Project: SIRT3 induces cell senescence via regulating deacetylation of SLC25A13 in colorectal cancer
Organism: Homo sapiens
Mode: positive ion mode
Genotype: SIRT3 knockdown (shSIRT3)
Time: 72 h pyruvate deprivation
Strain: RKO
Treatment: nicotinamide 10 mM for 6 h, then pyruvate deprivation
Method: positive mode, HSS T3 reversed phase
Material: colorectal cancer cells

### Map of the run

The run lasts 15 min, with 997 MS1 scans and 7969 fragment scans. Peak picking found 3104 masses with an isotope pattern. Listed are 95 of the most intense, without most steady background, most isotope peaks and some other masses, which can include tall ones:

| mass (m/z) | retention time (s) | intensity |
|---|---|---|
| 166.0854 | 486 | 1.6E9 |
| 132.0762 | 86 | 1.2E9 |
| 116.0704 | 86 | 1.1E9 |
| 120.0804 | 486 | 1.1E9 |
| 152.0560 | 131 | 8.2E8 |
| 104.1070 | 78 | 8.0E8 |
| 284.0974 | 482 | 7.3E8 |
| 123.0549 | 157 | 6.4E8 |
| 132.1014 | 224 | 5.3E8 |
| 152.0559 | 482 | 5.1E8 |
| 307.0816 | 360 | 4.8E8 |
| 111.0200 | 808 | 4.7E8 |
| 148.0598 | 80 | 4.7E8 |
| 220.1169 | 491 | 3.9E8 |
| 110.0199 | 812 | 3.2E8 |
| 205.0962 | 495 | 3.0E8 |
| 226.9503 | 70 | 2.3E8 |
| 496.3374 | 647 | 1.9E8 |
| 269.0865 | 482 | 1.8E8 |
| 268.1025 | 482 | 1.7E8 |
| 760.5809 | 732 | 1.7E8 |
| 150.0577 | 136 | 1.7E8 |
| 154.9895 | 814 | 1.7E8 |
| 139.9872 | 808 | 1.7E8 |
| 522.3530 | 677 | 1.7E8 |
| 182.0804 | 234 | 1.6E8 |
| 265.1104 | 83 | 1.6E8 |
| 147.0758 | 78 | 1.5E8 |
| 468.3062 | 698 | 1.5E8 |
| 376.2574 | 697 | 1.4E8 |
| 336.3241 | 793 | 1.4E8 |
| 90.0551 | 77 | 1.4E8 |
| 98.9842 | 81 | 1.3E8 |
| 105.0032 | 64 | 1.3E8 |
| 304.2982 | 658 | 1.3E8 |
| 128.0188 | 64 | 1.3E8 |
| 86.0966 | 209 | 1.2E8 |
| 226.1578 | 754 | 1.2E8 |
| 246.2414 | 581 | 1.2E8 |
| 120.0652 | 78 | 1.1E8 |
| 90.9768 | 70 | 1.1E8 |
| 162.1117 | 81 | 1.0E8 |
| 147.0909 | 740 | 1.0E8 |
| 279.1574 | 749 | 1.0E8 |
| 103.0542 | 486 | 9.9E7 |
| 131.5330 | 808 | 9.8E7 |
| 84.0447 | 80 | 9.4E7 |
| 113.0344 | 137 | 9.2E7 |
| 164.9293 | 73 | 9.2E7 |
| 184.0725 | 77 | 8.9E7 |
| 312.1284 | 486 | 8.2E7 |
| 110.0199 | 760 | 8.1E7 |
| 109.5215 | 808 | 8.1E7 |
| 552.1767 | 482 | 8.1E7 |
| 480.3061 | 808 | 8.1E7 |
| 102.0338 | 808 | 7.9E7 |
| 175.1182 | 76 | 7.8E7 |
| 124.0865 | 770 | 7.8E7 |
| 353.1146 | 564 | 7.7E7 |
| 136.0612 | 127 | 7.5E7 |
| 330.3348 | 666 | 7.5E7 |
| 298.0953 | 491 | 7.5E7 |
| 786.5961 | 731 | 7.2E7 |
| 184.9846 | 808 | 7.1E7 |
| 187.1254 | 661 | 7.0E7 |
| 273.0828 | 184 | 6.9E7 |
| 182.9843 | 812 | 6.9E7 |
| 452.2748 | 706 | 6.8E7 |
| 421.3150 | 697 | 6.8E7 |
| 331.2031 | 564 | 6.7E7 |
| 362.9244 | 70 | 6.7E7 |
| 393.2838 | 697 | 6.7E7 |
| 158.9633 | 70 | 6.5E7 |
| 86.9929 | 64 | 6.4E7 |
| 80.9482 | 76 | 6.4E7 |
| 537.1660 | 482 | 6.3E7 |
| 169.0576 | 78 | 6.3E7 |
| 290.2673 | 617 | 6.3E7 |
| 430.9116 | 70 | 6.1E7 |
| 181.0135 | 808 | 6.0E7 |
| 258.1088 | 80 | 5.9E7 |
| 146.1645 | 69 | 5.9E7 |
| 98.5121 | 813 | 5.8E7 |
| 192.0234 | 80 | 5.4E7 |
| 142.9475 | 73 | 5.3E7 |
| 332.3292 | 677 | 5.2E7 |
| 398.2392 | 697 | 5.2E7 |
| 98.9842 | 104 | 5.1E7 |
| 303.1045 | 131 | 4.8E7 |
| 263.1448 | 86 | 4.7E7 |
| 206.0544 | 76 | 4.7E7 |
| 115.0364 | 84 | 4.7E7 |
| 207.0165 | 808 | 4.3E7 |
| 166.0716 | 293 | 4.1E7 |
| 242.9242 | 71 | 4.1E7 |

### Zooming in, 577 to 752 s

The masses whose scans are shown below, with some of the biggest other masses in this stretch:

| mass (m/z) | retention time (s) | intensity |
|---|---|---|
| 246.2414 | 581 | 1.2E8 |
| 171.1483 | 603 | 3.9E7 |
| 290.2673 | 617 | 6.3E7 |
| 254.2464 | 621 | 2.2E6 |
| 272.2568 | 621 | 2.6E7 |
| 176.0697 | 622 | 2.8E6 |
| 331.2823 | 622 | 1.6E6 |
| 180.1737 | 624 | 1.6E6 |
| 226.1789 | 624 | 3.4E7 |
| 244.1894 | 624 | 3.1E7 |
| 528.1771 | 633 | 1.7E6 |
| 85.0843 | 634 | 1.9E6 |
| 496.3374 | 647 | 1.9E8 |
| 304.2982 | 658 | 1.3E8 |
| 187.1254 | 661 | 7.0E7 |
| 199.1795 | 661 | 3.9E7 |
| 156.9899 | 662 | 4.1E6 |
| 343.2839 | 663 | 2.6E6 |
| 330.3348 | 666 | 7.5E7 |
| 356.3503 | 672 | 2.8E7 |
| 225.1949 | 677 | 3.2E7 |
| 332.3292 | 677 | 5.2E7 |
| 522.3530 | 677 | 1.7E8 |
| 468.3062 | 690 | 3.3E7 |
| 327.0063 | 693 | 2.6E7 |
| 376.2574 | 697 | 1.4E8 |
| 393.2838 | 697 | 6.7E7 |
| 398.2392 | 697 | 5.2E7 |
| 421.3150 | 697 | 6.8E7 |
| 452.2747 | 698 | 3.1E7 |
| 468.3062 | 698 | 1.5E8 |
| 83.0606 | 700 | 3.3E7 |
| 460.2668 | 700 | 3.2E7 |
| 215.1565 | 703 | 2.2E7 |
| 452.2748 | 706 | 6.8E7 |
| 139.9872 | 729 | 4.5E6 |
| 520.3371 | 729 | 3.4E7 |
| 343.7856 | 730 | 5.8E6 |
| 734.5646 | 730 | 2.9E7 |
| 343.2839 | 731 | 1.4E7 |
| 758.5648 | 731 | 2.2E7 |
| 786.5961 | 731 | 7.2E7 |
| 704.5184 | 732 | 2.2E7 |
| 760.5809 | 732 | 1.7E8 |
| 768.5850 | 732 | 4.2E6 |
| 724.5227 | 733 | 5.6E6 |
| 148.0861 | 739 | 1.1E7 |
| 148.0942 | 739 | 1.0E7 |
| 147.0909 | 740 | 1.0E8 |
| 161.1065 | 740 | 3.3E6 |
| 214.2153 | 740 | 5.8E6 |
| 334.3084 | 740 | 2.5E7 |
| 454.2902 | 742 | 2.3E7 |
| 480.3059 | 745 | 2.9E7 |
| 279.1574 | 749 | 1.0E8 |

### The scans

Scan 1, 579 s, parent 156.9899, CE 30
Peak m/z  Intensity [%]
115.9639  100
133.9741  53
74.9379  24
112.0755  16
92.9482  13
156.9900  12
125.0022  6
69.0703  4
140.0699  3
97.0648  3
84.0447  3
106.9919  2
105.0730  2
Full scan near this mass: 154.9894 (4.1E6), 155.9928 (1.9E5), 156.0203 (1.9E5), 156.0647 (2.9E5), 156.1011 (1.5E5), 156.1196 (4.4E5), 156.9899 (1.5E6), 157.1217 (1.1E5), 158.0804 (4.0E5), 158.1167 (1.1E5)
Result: Likely inorganic or metal-containing ion. Estimated probability 0.80.

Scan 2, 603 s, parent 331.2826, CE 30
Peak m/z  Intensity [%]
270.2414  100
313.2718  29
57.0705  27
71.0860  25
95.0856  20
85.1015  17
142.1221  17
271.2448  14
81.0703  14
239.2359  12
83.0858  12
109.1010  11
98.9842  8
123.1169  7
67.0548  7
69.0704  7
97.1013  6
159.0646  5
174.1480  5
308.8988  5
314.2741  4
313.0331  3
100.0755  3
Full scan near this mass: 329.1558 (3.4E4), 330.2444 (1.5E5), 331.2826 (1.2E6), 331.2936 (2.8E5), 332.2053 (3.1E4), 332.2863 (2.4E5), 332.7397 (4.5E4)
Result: The ion is C19H39O4+.

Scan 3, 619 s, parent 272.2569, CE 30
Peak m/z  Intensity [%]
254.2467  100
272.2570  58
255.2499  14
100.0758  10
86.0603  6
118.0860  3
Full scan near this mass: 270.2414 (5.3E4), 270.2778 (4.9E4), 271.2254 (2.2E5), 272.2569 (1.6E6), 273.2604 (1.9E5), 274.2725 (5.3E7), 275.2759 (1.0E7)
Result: The ion is C16H34NO2+. Possibly formed in the source. Estimated probability 1.00.
Fragment ions: m/z 86.0603 C4H8NO+ (C12H26O lost) | m/z 100.0758 C5H10NO+ (C11H24O lost) | m/z 254.2467 C16H32NO+ (H2O lost) | m/z 272.2570 C16H34NO2+ (precursor)

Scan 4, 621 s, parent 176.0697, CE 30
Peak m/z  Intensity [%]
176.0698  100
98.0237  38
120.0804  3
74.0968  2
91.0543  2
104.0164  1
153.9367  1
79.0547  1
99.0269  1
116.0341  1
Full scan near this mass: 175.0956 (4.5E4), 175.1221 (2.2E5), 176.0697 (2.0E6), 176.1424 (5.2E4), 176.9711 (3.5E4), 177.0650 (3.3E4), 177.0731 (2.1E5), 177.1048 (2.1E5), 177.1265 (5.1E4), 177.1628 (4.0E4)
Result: The ion is C10H10NO2+. Possibly formed in the source. Estimated probability 0.99.
Fragment ions: m/z 91.0543 C7H7+ (C3H3NO2 lost) | m/z 98.0237 C4H4NO2+ (C6H6 lost) | m/z 120.0804 C8H10N+ (C2O2 lost) | m/z 176.0698 C10H10NO2+ (precursor)

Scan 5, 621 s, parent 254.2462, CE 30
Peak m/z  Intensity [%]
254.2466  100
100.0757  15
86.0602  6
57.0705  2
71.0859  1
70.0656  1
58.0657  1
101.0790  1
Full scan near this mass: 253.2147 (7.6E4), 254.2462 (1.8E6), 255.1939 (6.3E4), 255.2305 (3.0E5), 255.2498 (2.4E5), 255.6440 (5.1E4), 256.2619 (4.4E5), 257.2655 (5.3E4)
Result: Appears at about the same time as scan 3, which has this ion among its fragments, so it may be a piece broken off in the ion source. Without that clue: The ion is C16H32NO+. Estimated probability 0.99.
Fragment ions: m/z 57.0705 C4H9+ (C12H23NO lost) | m/z 58.0657 C3H8N+ (C13H24O lost) | m/z 70.0656 C4H8N+ (C12H24O lost) | m/z 71.0859 C5H11+ (C11H21NO lost) | m/z 86.0602 C4H8NO+ (C12H24 lost) | m/z 100.0757 C5H10NO+ (C11H22 lost) | m/z 254.2466 C16H32NO+ (precursor)

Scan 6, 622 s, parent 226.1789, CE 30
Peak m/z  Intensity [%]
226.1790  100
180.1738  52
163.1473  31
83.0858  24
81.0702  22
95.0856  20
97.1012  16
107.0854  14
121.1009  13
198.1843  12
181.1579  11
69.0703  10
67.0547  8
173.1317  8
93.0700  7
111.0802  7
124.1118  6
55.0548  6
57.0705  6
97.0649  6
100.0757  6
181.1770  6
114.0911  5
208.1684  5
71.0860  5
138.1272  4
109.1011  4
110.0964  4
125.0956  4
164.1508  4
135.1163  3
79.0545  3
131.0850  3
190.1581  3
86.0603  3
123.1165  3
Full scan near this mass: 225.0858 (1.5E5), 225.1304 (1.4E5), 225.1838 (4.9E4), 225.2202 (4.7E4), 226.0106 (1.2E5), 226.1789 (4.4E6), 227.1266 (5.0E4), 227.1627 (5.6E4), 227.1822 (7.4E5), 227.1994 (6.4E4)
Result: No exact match. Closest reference: FA 13:1;O2 ([M+H-H2O]+ 227.1642), shifted by -0.9840 (+HN -O). 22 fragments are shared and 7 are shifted. That gives C13H24NO2+. Most simply O replaced by NH (such as acid to amide), position undetermined. Treat the relationship as a lead only.
Fragment ions: m/z 55.0548 C4H7+ (C9H17NO2 lost) | m/z 57.0705 C4H9+ (C9H15NO2 lost) | m/z 67.0547 C5H7+ (C8H17NO2 lost) | m/z 69.0703 C5H9+ (C8H15NO2 lost) | m/z 71.0860 C5H11+ (C8H13NO2 lost) | m/z 79.0545 C6H7+ (C7H17NO2 lost) | m/z 81.0702 C6H9+ (C7H15NO2 lost) | m/z 83.0858 C6H11+ (C7H13NO2 lost) | m/z 93.0700 C7H9+ (C6H15NO2 lost) | m/z 95.0856 C7H11+ (C6H13NO2 lost) | m/z 97.0649 C6H9O+ (C7H15NO lost) | m/z 97.1012 C7H13+ (C6H11NO2 lost) | m/z 100.0757 C5H10NO+ (C8H14O lost) | m/z 107.0854 C8H11+ (C5H13NO2 lost) | m/z 109.1011 C8H13+ (C5H11NO2 lost) | m/z 110.0964 C7H12N+ (C6H12O2 lost) | m/z 111.0802 C7H11O+ (C6H13NO lost) | m/z 114.0911 C6H12NO+ (C7H12O lost) | m/z 121.1009 C9H13+ (C4H11NO2 lost) | m/z 123.1165 C9H15+ (C4H9NO2 lost) | m/z 124.1118 C8H14N+ (C5H10O2 lost) | m/z 125.0956 C8H13O+ (C5H11NO lost) | m/z 135.1163 C10H15+ (C3H9NO2 lost) | m/z 138.1272 C9H16N+ (C4H8O2 lost) | m/z 163.1473 C12H19+ (CH5NO2 lost) | m/z 180.1738 C12H22N+ (CH2O2 lost) | m/z 181.1579 C12H21O+ (CH3NO lost) | m/z 226.1790 C13H24NO2+ (precursor)

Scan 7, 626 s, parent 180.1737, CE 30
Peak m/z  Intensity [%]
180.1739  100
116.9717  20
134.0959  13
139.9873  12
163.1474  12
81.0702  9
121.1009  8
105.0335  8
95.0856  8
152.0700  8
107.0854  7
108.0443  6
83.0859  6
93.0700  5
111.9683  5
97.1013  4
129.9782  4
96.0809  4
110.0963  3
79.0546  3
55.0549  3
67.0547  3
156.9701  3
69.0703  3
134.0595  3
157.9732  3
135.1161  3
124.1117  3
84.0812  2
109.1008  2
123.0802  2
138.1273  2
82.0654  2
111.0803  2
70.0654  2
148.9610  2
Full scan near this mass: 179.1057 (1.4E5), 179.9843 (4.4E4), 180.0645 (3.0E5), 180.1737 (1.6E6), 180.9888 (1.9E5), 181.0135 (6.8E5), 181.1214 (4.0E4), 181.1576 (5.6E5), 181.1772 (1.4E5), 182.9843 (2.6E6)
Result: Appears at about the same time as scan 6, which has this ion among its fragments, so it may be a piece formed before the scan. From this scan alone: The ion is C12H22N+. Possibly formed in the source. Estimated probability 0.99.
Fragment ions: m/z 55.0549 C4H7+ (C8H15N lost) | m/z 67.0547 C5H7+ (C7H15N lost) | m/z 69.0703 C5H9+ (C7H13N lost) | m/z 70.0654 C4H8N+ (C8H14 lost) | m/z 79.0546 C6H7+ (C6H15N lost) | m/z 81.0702 C6H9+ (C6H13N lost) | m/z 82.0654 C5H8N+ (C7H14 lost) | m/z 83.0859 C6H11+ (C6H11N lost) | m/z 84.0812 C5H10N+ (C7H12 lost) | m/z 93.0700 C7H9+ (C5H13N lost) | m/z 95.0856 C7H11+ (C5H11N lost) | m/z 96.0809 C6H10N+ (C6H12 lost) | m/z 97.1013 C7H13+ (C5H9N lost) | m/z 107.0854 C8H11+ (C4H11N lost) | m/z 109.1008 C8H13+ (C4H9N lost) | m/z 110.0963 C7H12N+ (C5H10 lost) | m/z 121.1009 C9H13+ (C3H9N lost) | m/z 124.1117 C8H14N+ (C4H8 lost) | m/z 135.1161 C10H15+ (C2H7N lost) | m/z 138.1273 C9H16N+ (C3H6 lost) | m/z 163.1474 C12H19+ (NH3 lost) | m/z 180.1739 C12H22N+ (precursor)

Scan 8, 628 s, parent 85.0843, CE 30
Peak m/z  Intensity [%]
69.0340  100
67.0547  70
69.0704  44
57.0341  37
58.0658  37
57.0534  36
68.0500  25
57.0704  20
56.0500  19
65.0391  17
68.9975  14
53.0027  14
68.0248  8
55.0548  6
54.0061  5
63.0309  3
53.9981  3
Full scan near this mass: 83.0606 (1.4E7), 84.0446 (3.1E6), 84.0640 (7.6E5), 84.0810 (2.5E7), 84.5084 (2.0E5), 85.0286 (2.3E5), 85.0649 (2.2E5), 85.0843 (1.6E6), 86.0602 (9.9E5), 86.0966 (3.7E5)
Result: Precursor loses C2H4 to 57.0534.

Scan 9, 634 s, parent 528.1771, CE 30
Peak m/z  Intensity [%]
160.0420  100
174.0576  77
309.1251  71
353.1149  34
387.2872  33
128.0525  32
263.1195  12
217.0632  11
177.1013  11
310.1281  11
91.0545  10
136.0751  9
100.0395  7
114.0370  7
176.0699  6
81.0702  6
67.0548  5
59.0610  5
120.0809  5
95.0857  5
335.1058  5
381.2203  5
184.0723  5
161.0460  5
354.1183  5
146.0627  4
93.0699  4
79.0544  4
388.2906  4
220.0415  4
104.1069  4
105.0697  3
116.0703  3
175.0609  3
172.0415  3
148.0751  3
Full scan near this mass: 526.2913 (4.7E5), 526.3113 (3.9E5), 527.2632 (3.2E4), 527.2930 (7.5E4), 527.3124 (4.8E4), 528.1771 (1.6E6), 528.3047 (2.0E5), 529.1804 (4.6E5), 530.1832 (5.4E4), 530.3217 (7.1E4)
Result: Ion C26H30N3O7S+, likely [M+H]+ of C26H29N3O7S; structure open. Estimated probability 0.73.
Fragment ions: m/z 59.0610 C2H7N2+ | m/z 67.0548 C5H7+ | m/z 79.0544 C6H7+ | m/z 81.0702 C6H9+ | m/z 91.0545 C7H7+ | m/z 93.0699 C7H9+ | m/z 95.0857 C7H11+ | m/z 100.0395 C4H6NO2+ | m/z 114.0370 C5H8NS+ | m/z 120.0809 C8H10N+ | m/z 128.0525 C6H10NS+ | m/z 136.0751 C8H10NO+ | m/z 146.0627 C6H12NOS+ | m/z 160.0420 C6H10NO2S+ | m/z 174.0576 C7H12NO2S+ | m/z 176.0699 C10H10NO2+ | m/z 177.1013 C10H13N2O+ | m/z 309.1251 C15H21N2O3S+ | m/z 353.1149 C16H21N2O5S+ (C10H9NO2 lost)
Candidates for C26H29N3O7S [M+H]+, with the chance of each: CC1(C)SC(C(NC(=O)Cc2ccccc2)C(=O)O)N(C(=O)CNC(=O)Cc2ccccc2)C1C(=O)O: 0.49 | not listed: 0.51

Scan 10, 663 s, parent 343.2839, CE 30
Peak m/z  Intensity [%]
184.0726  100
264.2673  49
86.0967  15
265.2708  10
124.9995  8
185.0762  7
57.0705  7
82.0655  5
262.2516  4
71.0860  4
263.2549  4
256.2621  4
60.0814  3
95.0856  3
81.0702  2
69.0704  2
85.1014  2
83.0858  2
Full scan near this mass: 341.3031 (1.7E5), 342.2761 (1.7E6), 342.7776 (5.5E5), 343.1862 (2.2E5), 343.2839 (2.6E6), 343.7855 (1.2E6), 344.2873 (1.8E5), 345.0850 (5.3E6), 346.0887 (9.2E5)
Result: Fragments with one fitting formula: 86.0967 C5H12N+, 82.0655 C5H8N+.

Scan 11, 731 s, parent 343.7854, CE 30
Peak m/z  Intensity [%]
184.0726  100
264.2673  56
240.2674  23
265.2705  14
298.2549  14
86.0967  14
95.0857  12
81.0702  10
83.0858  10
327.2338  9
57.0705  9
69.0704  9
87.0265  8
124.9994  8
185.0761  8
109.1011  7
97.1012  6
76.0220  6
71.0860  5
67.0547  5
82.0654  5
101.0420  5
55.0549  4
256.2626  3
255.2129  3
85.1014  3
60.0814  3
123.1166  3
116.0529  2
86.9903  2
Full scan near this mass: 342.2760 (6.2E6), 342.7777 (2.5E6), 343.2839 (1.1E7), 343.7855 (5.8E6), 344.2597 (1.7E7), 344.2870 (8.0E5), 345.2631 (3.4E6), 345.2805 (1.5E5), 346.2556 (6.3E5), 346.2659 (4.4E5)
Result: Fragments with one fitting formula: 109.1011 C8H13+, 97.1012 C7H13+, 95.0857 C7H11+, 86.0967 C5H12N+, 83.0858 C6H11+, 81.0702 C6H9+, 71.0860 C5H11+, 69.0704 C5H9+, 67.0547 C5H7+. The spectrum may be mixed.

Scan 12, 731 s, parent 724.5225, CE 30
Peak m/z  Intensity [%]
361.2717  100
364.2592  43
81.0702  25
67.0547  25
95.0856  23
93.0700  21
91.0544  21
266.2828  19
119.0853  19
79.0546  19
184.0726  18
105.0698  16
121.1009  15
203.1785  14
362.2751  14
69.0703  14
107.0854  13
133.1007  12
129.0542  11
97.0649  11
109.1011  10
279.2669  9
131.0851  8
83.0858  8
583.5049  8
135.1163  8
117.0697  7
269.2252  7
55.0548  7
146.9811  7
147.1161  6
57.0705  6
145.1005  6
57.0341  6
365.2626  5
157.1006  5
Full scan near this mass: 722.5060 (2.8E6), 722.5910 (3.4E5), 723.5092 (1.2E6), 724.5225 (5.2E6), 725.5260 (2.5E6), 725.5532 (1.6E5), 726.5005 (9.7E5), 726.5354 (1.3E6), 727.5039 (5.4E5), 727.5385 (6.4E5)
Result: The ion is C41H75NO7P+. Estimated probability 1.00. Class: Glycerophospholipids.
Fragment ions: m/z 55.0548 C4H7+ | m/z 57.0341 C3H5O+ | m/z 57.0705 C4H9+ | m/z 67.0547 C5H7+ | m/z 69.0703 C5H9+ | m/z 79.0546 C6H7+ | m/z 81.0702 C6H9+ | m/z 83.0858 C6H11+ | m/z 91.0544 C7H7+ | m/z 93.0700 C7H9+ | m/z 95.0856 C7H11+ | m/z 97.0649 C6H9O+ | m/z 105.0698 C8H9+ | m/z 107.0854 C8H11+ | m/z 109.1011 C8H13+ | m/z 117.0697 C9H9+ | m/z 119.0853 C9H11+ | m/z 121.1009 C9H13+ | m/z 129.0542 C6H9O3+ | m/z 131.0851 C10H11+ | m/z 133.1007 C10H13+ | m/z 135.1163 C10H15+ | m/z 145.1005 C11H13+ | m/z 147.1161 C11H15+ | m/z 157.1006 C12H13+ | m/z 184.0726 C5H15NO4P+ | m/z 203.1785 C15H23+ | m/z 269.2252 C20H29+ | m/z 279.2669 C19H35O+ | m/z 364.2592 C22H36O4+•

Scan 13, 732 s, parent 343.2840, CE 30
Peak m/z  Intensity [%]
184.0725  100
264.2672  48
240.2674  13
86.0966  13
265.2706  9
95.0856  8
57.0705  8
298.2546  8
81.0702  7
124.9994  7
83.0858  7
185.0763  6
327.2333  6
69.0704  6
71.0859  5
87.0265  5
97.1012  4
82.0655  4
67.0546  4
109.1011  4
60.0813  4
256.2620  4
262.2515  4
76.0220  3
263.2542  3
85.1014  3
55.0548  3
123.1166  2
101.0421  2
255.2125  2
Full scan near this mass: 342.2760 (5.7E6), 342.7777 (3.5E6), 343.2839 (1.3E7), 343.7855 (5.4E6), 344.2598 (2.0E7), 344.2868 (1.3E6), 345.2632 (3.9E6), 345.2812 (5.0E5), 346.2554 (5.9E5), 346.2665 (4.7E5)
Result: Likely multiply charged ion. Another ion of the same compound would help confirm this. Estimated probability 0.90.

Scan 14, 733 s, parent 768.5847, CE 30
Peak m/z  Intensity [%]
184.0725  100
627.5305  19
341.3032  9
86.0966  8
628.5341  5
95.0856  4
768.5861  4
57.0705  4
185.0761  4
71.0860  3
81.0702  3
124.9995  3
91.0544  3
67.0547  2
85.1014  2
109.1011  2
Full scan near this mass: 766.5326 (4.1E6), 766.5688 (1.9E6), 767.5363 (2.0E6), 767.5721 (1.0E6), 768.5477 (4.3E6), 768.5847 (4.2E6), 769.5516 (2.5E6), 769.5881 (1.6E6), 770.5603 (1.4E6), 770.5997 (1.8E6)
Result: Best ion formula, uncertain: C44H83NO7P+. Estimated probability 0.85. Class: Glycerophospholipids. The spectrum may be mixed.
Fragment ions: m/z 86.0966 C5H12N+ | m/z 95.0856 C7H11+ | m/z 184.0725 C5H15NO4P+ | m/z 768.5861 C44H83NO7P+ (precursor)

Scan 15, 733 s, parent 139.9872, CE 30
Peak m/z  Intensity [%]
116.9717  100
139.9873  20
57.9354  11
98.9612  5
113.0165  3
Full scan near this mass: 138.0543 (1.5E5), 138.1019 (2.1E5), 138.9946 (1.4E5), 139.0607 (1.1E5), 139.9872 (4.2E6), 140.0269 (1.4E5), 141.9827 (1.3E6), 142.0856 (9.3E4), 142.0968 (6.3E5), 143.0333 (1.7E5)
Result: Likely inorganic or metal-containing ion. Estimated probability 0.80.

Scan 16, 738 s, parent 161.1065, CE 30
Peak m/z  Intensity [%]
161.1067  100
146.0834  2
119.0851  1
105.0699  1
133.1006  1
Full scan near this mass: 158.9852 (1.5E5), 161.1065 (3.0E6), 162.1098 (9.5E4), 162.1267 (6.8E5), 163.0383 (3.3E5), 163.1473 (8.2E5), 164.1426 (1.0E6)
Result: Ion C10H13N2+, likely [M+H]+ of C10H12N2; structure open. Estimated probability 0.81.
Fragment ions: m/z 105.0699 C8H9+ (C2H4N2 lost) | m/z 119.0851 C9H11+ (CH2N2 lost) | m/z 146.0834 C9H10N2+• | m/z 161.1067 C10H13N2+ (precursor)
Candidates, with the chance of each: glycinexylidide, Cc1cccc(C)c1NC(=O)CN as [M+H-H2O]+: 0.11 | 3-methyl-6-propan-2-ylpyrrolo[3,4-c]pyrrole, CC1=C2C=NC(C(C)C)=C2C=N1 as [M+H]+: 0.04 | Cc1ccc2c(C)[n+](C)ccn12 as [M]+: 0.04 | not listed: 0.81

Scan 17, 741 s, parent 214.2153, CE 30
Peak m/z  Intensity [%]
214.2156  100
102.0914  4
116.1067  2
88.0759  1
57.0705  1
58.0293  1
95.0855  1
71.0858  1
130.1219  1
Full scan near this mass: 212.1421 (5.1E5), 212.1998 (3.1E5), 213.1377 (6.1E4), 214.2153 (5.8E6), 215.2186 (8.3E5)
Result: Tentatively N-methyldodecanamide, CCCCCCCCCCCC(=O)NC or a related isomer (C13H27NO, [M+H]+). Estimated probability 0.54.
Fragment ions: m/z 57.0705 C4H9+ (C9H19NO lost) | m/z 58.0293 C2H4NO+ (C11H24 lost) | m/z 71.0858 C5H11+ (C8H17NO lost) | m/z 88.0759 C4H10NO+ (C9H18 lost) | m/z 95.0855 C7H11+ | m/z 102.0914 C5H12NO+ (C8H16 lost) | m/z 116.1067 C6H14NO+ (C7H14 lost) | m/z 130.1219 C7H16NO+ (C6H12 lost) | m/z 214.2156 C13H28NO+ (precursor)

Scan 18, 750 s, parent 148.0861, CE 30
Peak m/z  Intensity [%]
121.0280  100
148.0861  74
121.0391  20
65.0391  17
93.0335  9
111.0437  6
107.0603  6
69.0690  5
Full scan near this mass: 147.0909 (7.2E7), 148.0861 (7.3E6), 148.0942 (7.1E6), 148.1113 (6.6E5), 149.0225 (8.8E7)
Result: Fragments with one fitting formula: 107.0603 C6H7N2+, 65.0391 C5H5+. The spectrum may be mixed.

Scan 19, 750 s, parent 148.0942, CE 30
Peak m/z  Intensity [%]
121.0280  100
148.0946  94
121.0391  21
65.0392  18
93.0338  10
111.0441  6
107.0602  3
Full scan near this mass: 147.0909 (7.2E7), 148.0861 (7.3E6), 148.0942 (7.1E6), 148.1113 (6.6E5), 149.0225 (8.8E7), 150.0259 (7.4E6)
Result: The ion is C9H11N2+. The selected precursor is its M+1 isotope peak. The spectrum may be mixed.

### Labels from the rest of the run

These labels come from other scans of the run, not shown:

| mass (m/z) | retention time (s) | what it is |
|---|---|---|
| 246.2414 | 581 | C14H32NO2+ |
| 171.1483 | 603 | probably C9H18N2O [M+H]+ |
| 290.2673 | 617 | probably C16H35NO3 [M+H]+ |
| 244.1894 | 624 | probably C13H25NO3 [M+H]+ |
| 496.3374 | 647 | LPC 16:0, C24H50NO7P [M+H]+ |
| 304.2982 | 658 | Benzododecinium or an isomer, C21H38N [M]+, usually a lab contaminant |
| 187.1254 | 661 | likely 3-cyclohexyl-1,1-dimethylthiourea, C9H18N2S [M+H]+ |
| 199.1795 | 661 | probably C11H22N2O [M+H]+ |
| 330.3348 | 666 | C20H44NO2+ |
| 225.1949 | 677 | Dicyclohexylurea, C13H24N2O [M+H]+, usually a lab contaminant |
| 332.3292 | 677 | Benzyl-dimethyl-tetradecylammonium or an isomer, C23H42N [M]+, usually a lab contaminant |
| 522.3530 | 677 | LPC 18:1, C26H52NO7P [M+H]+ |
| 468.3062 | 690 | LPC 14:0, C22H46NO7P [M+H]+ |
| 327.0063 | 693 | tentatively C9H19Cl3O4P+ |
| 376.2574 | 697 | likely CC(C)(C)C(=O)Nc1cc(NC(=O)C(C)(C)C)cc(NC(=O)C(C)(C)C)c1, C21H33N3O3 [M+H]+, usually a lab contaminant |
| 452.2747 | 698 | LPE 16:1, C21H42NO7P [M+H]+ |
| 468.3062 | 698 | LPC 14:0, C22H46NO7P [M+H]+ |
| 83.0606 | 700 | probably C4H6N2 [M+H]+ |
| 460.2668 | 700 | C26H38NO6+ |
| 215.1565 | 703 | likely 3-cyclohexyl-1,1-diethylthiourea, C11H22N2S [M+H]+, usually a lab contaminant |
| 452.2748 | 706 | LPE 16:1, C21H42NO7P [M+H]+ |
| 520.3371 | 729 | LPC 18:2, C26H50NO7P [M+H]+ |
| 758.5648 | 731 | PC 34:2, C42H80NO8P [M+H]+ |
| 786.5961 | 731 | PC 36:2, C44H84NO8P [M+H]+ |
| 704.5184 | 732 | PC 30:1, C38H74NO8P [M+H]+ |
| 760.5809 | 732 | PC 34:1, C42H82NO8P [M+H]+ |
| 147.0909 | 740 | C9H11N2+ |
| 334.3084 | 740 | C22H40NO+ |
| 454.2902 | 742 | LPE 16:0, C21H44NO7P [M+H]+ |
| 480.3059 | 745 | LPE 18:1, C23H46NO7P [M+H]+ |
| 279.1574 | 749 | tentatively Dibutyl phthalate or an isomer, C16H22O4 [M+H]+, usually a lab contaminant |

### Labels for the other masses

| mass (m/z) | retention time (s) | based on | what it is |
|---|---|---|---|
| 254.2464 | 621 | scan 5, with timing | C16H32NO+, probably an in-source fragment of the molecule that gives 272.2568 (C16H34NO2+) |
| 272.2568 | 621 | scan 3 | C16H34NO2+ |
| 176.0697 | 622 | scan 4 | C10H10NO2+ |
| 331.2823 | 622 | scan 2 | probably C19H39O4+ |
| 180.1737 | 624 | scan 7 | C12H22N+ |
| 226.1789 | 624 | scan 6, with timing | probably [M+H-H2O]+ of the molecule that gives 244.1894 (C13H25NO3) |
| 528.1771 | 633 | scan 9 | probably C26H29N3O7S [M+H]+ |
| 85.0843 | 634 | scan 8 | unlabelled |
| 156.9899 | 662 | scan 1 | probably an inorganic or metal-containing ion |
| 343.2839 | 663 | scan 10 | unlabelled |
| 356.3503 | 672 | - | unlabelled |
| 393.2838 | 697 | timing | probably [M+NH4]+ of the molecule that gives 376.2574 (C21H33N3O3), usually a lab contaminant |
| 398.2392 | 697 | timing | probably [M+Na]+ of the molecule that gives 376.2574 (C21H33N3O3), usually a lab contaminant |
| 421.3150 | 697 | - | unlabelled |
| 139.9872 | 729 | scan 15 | probably an inorganic or metal-containing ion |
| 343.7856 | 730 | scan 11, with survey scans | probably an isotope peak of 343.2839 |
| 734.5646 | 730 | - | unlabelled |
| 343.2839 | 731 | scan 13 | probably a multiply charged ion |
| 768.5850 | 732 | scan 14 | tentatively C44H83NO7P+ (the spectrum may be mixed) |
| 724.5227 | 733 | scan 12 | C41H75NO7P+ |
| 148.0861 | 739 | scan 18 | unlabelled |
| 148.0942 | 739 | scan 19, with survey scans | probably an isotope peak of 147.0909 |
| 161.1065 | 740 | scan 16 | probably C10H12N2 [M+H]+ |
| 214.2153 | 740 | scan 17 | tentatively N-methyldodecanamide or an isomer, C13H27NO [M+H]+ |

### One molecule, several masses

- At 624 s, 2 masses probably come from one molecule, C13H25NO3: 244.1894 [M+H]+ and 226.1789 [M+H-H2O]+.
- At 697 s, 3 masses probably come from one molecule, likely CC(C)(C)C(=O)Nc1cc(NC(=O)C(C)(C)C)cc(NC(=O)C(C)(C)C)c1 (C21H33N3O3), usually a lab contaminant: 376.2574 [M+H]+, 398.2392 [M+Na]+ and 393.2838 [M+NH4]+.